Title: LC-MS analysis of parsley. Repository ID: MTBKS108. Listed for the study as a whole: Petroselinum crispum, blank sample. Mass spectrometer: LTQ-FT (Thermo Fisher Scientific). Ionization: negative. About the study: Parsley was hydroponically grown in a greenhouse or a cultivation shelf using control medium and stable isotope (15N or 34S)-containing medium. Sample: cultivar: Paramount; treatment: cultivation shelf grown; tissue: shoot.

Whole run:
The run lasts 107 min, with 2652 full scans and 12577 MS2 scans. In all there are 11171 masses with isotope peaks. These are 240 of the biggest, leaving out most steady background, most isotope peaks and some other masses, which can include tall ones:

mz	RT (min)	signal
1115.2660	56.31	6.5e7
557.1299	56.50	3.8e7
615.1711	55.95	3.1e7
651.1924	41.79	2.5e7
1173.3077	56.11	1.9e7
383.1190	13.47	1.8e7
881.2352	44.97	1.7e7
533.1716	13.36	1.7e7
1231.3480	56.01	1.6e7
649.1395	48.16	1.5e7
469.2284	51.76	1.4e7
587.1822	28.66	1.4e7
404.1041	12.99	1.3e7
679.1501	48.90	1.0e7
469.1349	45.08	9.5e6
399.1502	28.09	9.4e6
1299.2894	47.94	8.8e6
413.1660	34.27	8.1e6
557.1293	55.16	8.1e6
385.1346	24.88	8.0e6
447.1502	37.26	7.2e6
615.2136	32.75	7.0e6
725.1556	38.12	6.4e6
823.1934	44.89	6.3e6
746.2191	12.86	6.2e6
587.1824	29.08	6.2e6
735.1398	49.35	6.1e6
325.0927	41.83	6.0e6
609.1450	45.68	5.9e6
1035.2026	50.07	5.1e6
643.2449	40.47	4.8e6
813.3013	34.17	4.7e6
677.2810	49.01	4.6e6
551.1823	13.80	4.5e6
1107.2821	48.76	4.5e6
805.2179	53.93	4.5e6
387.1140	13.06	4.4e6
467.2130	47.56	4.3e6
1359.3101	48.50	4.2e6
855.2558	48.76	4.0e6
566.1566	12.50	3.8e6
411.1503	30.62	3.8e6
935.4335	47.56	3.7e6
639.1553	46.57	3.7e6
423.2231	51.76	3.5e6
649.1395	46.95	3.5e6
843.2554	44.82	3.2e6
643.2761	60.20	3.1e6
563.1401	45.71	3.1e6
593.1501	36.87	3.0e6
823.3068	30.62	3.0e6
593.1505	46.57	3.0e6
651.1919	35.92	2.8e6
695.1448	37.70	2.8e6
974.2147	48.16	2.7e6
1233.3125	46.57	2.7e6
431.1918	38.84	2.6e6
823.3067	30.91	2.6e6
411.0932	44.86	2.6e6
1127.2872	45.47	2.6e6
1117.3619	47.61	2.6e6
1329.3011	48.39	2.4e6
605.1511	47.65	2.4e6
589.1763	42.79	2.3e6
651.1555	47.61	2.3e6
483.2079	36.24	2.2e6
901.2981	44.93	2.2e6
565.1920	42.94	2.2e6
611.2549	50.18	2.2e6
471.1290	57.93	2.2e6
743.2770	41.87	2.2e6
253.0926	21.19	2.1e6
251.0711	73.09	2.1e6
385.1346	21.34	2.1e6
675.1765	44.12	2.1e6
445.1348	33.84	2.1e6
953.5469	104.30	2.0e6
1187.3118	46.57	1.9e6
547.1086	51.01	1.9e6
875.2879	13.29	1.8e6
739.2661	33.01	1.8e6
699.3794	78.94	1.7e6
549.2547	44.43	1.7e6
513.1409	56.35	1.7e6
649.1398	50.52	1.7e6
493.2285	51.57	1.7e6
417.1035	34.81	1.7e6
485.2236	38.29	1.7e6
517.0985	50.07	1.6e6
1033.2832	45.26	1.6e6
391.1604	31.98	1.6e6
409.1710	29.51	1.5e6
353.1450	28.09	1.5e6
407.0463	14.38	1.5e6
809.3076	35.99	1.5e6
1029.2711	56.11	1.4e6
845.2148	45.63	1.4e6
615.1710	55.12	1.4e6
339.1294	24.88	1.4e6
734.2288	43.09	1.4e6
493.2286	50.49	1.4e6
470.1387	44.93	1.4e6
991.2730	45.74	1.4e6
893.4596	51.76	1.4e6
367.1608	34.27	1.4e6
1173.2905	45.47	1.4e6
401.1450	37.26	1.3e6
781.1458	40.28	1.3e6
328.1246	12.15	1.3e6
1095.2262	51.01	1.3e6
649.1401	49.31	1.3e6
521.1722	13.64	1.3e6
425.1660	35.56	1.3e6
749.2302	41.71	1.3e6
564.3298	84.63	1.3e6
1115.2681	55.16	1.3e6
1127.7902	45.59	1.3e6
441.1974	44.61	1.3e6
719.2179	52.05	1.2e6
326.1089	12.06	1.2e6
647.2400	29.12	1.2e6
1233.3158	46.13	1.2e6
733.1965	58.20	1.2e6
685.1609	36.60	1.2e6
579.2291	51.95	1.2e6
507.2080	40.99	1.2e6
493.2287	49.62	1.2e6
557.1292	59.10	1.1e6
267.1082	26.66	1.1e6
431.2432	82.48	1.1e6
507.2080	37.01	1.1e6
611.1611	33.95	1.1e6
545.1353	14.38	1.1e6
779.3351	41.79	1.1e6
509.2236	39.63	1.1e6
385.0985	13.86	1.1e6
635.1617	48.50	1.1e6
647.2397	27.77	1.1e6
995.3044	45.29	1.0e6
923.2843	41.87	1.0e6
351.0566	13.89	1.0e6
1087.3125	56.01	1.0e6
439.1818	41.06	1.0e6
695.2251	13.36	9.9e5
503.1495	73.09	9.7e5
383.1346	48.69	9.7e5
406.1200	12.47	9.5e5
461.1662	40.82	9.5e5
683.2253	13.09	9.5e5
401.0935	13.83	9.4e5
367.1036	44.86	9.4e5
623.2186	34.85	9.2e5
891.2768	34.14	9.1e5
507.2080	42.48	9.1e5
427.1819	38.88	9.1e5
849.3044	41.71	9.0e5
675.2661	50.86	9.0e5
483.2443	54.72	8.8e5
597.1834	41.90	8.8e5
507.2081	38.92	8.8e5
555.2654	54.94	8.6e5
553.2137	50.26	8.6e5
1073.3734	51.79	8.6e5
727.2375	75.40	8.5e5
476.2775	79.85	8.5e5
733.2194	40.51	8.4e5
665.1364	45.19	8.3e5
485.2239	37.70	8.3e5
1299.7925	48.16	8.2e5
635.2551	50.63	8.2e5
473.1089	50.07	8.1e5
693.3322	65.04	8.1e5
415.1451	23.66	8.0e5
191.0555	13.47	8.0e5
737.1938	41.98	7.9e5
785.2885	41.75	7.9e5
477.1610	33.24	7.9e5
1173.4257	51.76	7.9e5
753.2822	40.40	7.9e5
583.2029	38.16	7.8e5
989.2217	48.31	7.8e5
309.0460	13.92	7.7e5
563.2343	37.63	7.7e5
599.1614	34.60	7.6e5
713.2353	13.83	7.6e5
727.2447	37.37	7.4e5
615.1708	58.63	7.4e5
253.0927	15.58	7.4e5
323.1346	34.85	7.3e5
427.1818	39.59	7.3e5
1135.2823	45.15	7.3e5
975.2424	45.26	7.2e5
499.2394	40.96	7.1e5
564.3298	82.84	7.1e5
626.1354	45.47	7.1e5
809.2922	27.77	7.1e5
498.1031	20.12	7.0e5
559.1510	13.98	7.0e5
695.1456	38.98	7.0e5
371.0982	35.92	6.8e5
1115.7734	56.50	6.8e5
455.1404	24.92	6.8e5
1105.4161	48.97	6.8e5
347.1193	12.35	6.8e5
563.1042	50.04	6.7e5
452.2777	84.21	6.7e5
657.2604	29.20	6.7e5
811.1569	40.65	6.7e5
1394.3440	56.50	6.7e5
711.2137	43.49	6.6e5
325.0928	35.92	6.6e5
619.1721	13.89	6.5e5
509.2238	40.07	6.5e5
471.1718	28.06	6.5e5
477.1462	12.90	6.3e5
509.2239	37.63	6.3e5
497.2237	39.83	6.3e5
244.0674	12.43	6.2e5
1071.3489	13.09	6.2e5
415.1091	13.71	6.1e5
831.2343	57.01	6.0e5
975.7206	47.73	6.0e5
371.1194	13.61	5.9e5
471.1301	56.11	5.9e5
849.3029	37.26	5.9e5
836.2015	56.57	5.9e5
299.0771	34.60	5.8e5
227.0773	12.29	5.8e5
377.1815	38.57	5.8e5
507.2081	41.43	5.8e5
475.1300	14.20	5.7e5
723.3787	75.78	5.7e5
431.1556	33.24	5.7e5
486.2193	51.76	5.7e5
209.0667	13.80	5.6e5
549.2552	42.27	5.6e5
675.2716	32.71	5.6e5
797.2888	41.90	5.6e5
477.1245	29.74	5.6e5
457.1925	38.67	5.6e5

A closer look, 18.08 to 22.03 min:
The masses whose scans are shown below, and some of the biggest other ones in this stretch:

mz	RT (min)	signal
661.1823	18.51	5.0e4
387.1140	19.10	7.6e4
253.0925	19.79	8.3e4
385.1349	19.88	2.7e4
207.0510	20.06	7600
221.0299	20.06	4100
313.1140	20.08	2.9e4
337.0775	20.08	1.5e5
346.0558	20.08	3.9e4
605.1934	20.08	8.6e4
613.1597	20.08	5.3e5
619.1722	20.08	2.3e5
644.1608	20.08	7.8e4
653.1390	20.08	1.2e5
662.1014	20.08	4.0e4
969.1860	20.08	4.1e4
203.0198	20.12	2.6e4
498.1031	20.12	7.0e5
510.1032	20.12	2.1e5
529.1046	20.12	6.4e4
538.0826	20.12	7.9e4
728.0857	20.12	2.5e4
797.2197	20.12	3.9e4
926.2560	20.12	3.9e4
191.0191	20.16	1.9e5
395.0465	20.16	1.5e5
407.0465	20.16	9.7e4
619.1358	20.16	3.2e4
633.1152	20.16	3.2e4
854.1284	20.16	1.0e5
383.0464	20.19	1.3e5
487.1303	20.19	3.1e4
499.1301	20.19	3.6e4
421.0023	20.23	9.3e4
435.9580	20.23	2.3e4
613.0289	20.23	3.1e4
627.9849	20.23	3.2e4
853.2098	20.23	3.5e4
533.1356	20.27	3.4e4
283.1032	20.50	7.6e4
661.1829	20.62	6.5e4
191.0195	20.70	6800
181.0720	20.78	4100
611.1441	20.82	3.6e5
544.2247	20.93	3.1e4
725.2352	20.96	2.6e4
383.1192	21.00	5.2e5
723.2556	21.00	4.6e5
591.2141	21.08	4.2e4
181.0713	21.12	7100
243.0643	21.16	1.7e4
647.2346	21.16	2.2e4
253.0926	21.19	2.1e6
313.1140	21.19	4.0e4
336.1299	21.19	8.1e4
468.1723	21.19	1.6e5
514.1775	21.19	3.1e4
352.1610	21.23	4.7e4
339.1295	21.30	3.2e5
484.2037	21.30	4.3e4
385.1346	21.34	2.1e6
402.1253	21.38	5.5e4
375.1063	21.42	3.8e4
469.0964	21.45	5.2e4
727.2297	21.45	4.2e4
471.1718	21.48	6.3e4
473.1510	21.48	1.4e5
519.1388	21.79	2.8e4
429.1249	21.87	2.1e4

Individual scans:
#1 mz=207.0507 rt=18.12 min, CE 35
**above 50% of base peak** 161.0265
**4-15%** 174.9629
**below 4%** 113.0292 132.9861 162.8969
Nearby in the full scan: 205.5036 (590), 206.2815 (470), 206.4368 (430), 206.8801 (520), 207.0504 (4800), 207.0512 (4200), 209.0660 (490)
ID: Ion formula probably C7H11O7-. This scan alone may not settle the call. Much of the strong signal is not assigned to this ion. The spectrum may be mixed.

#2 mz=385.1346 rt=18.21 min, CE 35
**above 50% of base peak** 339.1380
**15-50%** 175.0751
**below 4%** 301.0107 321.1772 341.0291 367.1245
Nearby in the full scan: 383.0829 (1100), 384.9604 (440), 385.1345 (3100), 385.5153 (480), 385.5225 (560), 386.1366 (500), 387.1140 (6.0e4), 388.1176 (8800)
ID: Tentative formulas, best first: C25H22O2P-, score 0.55. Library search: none.

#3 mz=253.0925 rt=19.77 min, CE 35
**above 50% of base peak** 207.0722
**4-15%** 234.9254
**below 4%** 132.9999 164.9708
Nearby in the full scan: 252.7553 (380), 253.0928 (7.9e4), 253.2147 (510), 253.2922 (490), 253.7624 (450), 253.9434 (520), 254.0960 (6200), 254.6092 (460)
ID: Composition C9H17O8-; not identified further. This scan alone may not settle the call. Much of the strong signal is not assigned to this ion.

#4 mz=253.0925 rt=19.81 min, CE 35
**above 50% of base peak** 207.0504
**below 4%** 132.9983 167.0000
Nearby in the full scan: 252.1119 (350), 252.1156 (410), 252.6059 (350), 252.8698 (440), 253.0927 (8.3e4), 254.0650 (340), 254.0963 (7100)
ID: Composition C9H17O8-; not identified further. Confidence 0.95.

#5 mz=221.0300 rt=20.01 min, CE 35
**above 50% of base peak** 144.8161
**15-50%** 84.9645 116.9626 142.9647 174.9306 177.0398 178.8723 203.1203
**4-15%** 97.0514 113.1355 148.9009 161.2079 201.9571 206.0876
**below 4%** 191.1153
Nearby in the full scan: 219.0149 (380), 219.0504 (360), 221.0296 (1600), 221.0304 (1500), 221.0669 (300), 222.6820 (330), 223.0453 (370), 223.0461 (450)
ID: Reads as inorganic or metal-containing ion. Confidence 0.65. The spectrum may be mixed.

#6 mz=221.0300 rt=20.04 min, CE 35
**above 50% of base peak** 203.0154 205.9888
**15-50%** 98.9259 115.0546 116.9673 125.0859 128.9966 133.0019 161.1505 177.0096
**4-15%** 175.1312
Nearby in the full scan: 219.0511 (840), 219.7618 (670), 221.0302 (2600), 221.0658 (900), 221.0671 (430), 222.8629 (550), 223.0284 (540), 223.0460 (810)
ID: Ion formula probably C7H9O8-. This ion alone may not settle the call. Much of the strong signal is not assigned to this ion.

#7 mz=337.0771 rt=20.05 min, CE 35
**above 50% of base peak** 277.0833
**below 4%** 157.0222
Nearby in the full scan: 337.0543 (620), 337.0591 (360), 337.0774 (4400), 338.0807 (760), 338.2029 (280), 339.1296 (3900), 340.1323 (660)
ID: Composition C12H17O11-; not identified further. This scan alone may not settle the call. Much of the strong signal is not assigned to this ion.

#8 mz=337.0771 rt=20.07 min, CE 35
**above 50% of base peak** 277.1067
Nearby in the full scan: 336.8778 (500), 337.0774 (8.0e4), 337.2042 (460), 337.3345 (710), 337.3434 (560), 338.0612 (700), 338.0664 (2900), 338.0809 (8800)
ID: Composition C12H17O11-; not identified further. This scan alone may not settle the call. Much of the strong signal is not assigned to this ion.

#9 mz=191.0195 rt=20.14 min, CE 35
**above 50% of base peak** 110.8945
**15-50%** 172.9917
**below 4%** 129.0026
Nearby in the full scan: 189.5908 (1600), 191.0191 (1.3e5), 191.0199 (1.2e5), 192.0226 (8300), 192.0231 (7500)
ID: Ion formula probably C6H7O7-. This scan alone may not settle the call. Much of the strong signal is not assigned to this ion. The spectrum may be mixed.

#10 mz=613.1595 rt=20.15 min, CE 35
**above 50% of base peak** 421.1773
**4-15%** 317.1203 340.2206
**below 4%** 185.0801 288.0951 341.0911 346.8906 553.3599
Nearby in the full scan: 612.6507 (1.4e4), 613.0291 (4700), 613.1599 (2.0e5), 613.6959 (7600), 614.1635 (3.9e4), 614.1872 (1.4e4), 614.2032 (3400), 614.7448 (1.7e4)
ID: No confident formula. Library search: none.

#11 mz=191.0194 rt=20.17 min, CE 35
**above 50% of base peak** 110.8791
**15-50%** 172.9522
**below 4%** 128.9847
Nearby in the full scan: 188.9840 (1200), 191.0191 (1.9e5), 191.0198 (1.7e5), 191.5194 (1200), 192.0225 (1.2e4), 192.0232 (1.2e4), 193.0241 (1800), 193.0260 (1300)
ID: Ion formula probably C6H7O7-. Much of the strong signal is not assigned to this ion. The spectrum may be mixed.

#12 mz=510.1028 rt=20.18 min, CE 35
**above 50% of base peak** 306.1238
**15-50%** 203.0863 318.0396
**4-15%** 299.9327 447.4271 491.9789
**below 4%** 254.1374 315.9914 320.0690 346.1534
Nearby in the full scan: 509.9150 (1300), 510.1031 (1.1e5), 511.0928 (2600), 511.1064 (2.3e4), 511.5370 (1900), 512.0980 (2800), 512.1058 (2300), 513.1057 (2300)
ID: No confident formula. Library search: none.

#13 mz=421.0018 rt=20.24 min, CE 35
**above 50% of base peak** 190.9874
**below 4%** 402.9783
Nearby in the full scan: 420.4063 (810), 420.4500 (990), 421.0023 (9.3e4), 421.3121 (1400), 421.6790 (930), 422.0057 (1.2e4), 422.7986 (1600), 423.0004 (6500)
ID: Reads as inorganic or metal-containing ion. Confidence 0.65.

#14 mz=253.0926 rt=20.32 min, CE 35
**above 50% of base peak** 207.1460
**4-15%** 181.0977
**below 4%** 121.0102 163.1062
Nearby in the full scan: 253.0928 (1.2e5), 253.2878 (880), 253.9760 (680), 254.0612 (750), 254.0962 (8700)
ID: Ion formula probably C9H17O8-. Much of the strong signal is not assigned to this ion.

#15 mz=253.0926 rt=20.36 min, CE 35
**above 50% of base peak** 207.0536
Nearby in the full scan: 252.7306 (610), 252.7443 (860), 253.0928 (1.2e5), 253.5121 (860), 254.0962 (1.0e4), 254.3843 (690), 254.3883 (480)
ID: Ion formula probably C9H17O8-. Much of the strong signal is not assigned to this ion.

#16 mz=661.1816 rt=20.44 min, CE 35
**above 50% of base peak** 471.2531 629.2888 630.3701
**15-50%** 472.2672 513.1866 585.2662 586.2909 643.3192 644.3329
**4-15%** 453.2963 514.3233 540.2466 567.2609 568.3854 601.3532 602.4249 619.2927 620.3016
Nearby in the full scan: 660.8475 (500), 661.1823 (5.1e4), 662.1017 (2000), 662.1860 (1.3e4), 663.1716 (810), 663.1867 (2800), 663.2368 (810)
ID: Ion formula probably C24H37O21-. This ion alone may not settle the call. Much of the strong signal is not assigned to this ion.

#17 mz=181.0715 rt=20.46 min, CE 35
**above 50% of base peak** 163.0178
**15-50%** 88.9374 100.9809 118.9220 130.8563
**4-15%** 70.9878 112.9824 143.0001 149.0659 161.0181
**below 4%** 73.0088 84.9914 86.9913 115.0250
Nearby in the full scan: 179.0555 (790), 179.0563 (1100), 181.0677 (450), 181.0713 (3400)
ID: Ion formula probably C6H13O6-. This scan alone may not settle the call. Much of the strong signal is not assigned to this ion.

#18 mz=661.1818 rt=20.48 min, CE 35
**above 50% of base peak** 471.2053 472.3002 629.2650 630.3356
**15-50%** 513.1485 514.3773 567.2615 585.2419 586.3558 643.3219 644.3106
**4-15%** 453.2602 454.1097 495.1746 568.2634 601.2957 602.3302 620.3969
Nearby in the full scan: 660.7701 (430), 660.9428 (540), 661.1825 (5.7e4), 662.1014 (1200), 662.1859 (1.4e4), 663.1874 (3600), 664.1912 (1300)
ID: Ion formula probably C24H37O21-. This ion alone may not settle the call. Much of the strong signal is not assigned to this ion.

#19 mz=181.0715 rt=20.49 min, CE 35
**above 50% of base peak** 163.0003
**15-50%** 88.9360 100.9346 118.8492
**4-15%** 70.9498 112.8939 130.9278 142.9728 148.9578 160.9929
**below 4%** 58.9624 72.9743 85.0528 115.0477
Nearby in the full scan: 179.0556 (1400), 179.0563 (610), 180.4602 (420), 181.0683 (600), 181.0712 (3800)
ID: Ion formula probably C6H13O6-. Much of the strong signal is not assigned to this ion.

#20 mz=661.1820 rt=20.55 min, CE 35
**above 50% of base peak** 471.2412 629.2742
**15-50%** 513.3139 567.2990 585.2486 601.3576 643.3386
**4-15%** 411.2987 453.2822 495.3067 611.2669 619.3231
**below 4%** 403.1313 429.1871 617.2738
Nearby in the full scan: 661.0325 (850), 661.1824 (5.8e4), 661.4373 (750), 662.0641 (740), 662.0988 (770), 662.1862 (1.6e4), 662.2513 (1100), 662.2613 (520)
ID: Ion formula probably C24H37O21-. This ion alone may not settle the call. Much of the strong signal is not assigned to this ion.

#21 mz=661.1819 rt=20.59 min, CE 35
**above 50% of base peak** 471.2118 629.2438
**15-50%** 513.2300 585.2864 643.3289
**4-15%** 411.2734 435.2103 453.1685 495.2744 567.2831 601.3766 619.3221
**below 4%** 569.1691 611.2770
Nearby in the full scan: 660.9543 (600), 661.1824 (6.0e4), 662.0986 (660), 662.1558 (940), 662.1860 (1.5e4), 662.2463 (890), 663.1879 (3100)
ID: Ion formula probably C24H37O21-. This ion alone may not settle the call. Much of the strong signal is not assigned to this ion.

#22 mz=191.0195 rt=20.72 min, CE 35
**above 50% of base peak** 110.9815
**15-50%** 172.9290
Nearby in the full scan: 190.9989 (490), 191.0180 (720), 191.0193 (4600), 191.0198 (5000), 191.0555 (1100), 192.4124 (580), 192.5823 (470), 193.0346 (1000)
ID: Reads as inorganic or metal-containing ion. Confidence 0.80. The spectrum may be mixed.

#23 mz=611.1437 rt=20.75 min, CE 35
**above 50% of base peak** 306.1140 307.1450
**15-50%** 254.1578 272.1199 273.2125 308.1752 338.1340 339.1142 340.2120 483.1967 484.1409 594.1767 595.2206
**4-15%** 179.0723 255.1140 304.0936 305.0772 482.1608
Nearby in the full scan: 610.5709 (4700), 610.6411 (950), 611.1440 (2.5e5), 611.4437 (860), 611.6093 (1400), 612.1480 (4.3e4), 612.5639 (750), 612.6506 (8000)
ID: Ion formula probably C20H31N6O12S2-. Confidence 0.66.

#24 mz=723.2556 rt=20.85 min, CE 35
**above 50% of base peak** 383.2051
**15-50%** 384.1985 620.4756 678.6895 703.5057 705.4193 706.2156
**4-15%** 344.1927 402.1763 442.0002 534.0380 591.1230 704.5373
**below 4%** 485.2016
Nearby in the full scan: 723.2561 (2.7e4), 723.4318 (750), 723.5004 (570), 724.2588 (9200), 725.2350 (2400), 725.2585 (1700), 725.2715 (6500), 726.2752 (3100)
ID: Tentative formulas, best first: C40H39N2O11-, score 0.18. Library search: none.

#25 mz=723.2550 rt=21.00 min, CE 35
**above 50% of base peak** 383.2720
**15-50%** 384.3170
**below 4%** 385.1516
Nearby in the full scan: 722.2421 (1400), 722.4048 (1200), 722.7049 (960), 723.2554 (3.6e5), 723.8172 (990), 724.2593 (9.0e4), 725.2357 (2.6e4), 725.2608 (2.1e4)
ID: Tentative formulas, best first: C31H49O15P2-, score 0.51. Top candidate: [M-H]- of C31H50O15P2. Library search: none.

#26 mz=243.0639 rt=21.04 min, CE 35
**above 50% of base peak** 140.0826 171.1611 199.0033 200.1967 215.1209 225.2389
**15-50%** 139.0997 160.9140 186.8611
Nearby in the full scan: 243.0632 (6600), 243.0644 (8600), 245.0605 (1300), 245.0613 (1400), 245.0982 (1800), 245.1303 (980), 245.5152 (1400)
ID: No confident formula. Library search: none.

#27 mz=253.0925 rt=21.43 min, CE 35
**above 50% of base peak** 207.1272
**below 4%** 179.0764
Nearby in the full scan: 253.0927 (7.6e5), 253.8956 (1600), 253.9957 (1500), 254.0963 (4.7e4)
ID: Ion formula probably C9H17O8-. This scan alone may not settle the call. Much of the strong signal is not assigned to this ion.

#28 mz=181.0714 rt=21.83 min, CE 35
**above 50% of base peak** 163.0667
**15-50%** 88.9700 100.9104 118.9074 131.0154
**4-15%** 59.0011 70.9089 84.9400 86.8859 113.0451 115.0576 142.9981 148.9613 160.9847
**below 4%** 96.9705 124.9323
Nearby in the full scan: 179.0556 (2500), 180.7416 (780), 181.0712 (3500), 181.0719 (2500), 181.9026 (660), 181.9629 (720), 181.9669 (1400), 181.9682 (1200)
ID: Ion formula probably C6H13O6-. Much of the strong signal is not assigned to this ion.

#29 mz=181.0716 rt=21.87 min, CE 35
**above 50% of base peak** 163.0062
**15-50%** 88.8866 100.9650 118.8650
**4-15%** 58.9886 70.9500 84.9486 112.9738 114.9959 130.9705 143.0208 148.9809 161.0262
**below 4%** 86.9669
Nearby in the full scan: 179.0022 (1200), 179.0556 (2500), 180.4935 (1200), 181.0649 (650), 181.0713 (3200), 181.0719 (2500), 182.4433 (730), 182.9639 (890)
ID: Ion formula probably C6H13O6-. Much of the strong signal is not assigned to this ion. The spectrum may be mixed.

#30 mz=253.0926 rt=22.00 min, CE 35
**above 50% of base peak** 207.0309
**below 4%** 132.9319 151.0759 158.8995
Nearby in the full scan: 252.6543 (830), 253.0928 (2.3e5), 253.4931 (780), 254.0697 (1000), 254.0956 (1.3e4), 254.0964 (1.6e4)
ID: Ion formula probably C9H17O8-. This scan alone may not settle the call. Much of the strong signal is not assigned to this ion.

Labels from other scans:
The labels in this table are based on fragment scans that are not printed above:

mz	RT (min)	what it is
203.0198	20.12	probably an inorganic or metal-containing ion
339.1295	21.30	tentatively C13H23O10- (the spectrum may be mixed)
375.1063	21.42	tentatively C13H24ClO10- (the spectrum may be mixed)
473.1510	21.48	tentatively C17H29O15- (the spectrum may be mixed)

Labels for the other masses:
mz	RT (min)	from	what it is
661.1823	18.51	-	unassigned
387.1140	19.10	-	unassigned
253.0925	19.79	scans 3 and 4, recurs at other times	probably C9H17O8- (the spectrum may be mixed) (perhaps background, or a peak's tail)
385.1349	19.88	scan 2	unassigned
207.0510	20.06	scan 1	tentatively C7H11O7- (the spectrum may be mixed)
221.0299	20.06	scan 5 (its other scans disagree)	probably an inorganic or metal-containing ion
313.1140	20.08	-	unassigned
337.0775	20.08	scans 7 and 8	probably C12H17O11- (the spectrum may be mixed)
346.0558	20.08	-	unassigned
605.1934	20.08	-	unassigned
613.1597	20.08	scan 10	unassigned
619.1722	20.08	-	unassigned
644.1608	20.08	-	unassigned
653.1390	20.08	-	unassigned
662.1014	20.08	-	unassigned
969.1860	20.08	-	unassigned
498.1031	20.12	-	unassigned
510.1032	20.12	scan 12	unassigned
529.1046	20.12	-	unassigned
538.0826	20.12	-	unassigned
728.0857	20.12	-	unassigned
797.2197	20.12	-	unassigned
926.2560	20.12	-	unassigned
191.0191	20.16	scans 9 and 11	tentatively C6H7O7- (the spectrum may be mixed)
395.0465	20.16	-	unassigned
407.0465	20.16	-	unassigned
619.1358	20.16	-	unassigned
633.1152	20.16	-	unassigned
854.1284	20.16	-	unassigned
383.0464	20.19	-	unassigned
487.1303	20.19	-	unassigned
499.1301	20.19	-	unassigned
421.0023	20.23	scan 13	probably an inorganic or metal-containing ion
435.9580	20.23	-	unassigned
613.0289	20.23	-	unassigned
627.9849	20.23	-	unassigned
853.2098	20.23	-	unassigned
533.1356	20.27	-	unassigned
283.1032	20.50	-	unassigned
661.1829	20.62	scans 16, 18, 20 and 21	tentatively C24H37O21- (the spectrum may be mixed)
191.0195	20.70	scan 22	probably an inorganic or metal-containing ion
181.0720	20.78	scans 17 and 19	tentatively C6H13O6- (the spectrum may be mixed)
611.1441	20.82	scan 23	tentatively C20H31N6O12S2-
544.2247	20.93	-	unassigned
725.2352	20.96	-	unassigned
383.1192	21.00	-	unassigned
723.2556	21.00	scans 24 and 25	unassigned
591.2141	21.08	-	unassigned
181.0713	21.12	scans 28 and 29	tentatively C6H13O6- (the spectrum may be mixed)
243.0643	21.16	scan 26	unassigned
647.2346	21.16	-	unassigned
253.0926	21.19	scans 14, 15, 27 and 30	tentatively C9H17O8- (the spectrum may be mixed)
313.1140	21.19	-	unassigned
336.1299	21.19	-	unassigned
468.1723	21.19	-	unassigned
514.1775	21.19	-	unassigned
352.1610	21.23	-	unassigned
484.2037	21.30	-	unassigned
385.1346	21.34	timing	probably [M+HCOO]- of the molecule that gives 339.1295 (tentatively C13H24O10)
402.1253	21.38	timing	probably [M+NO3]- of the molecule that gives 339.1295 (tentatively C13H24O10)
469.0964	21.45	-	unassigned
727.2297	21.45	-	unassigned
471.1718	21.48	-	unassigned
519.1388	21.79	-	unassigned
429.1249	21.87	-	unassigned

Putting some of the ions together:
- At 21.30 min, 3 masses probably come from one molecule, C13H24O10: 339.1295 [M-H]-, 385.1346 [M+HCOO]- and 402.1253 [M+NO3]-.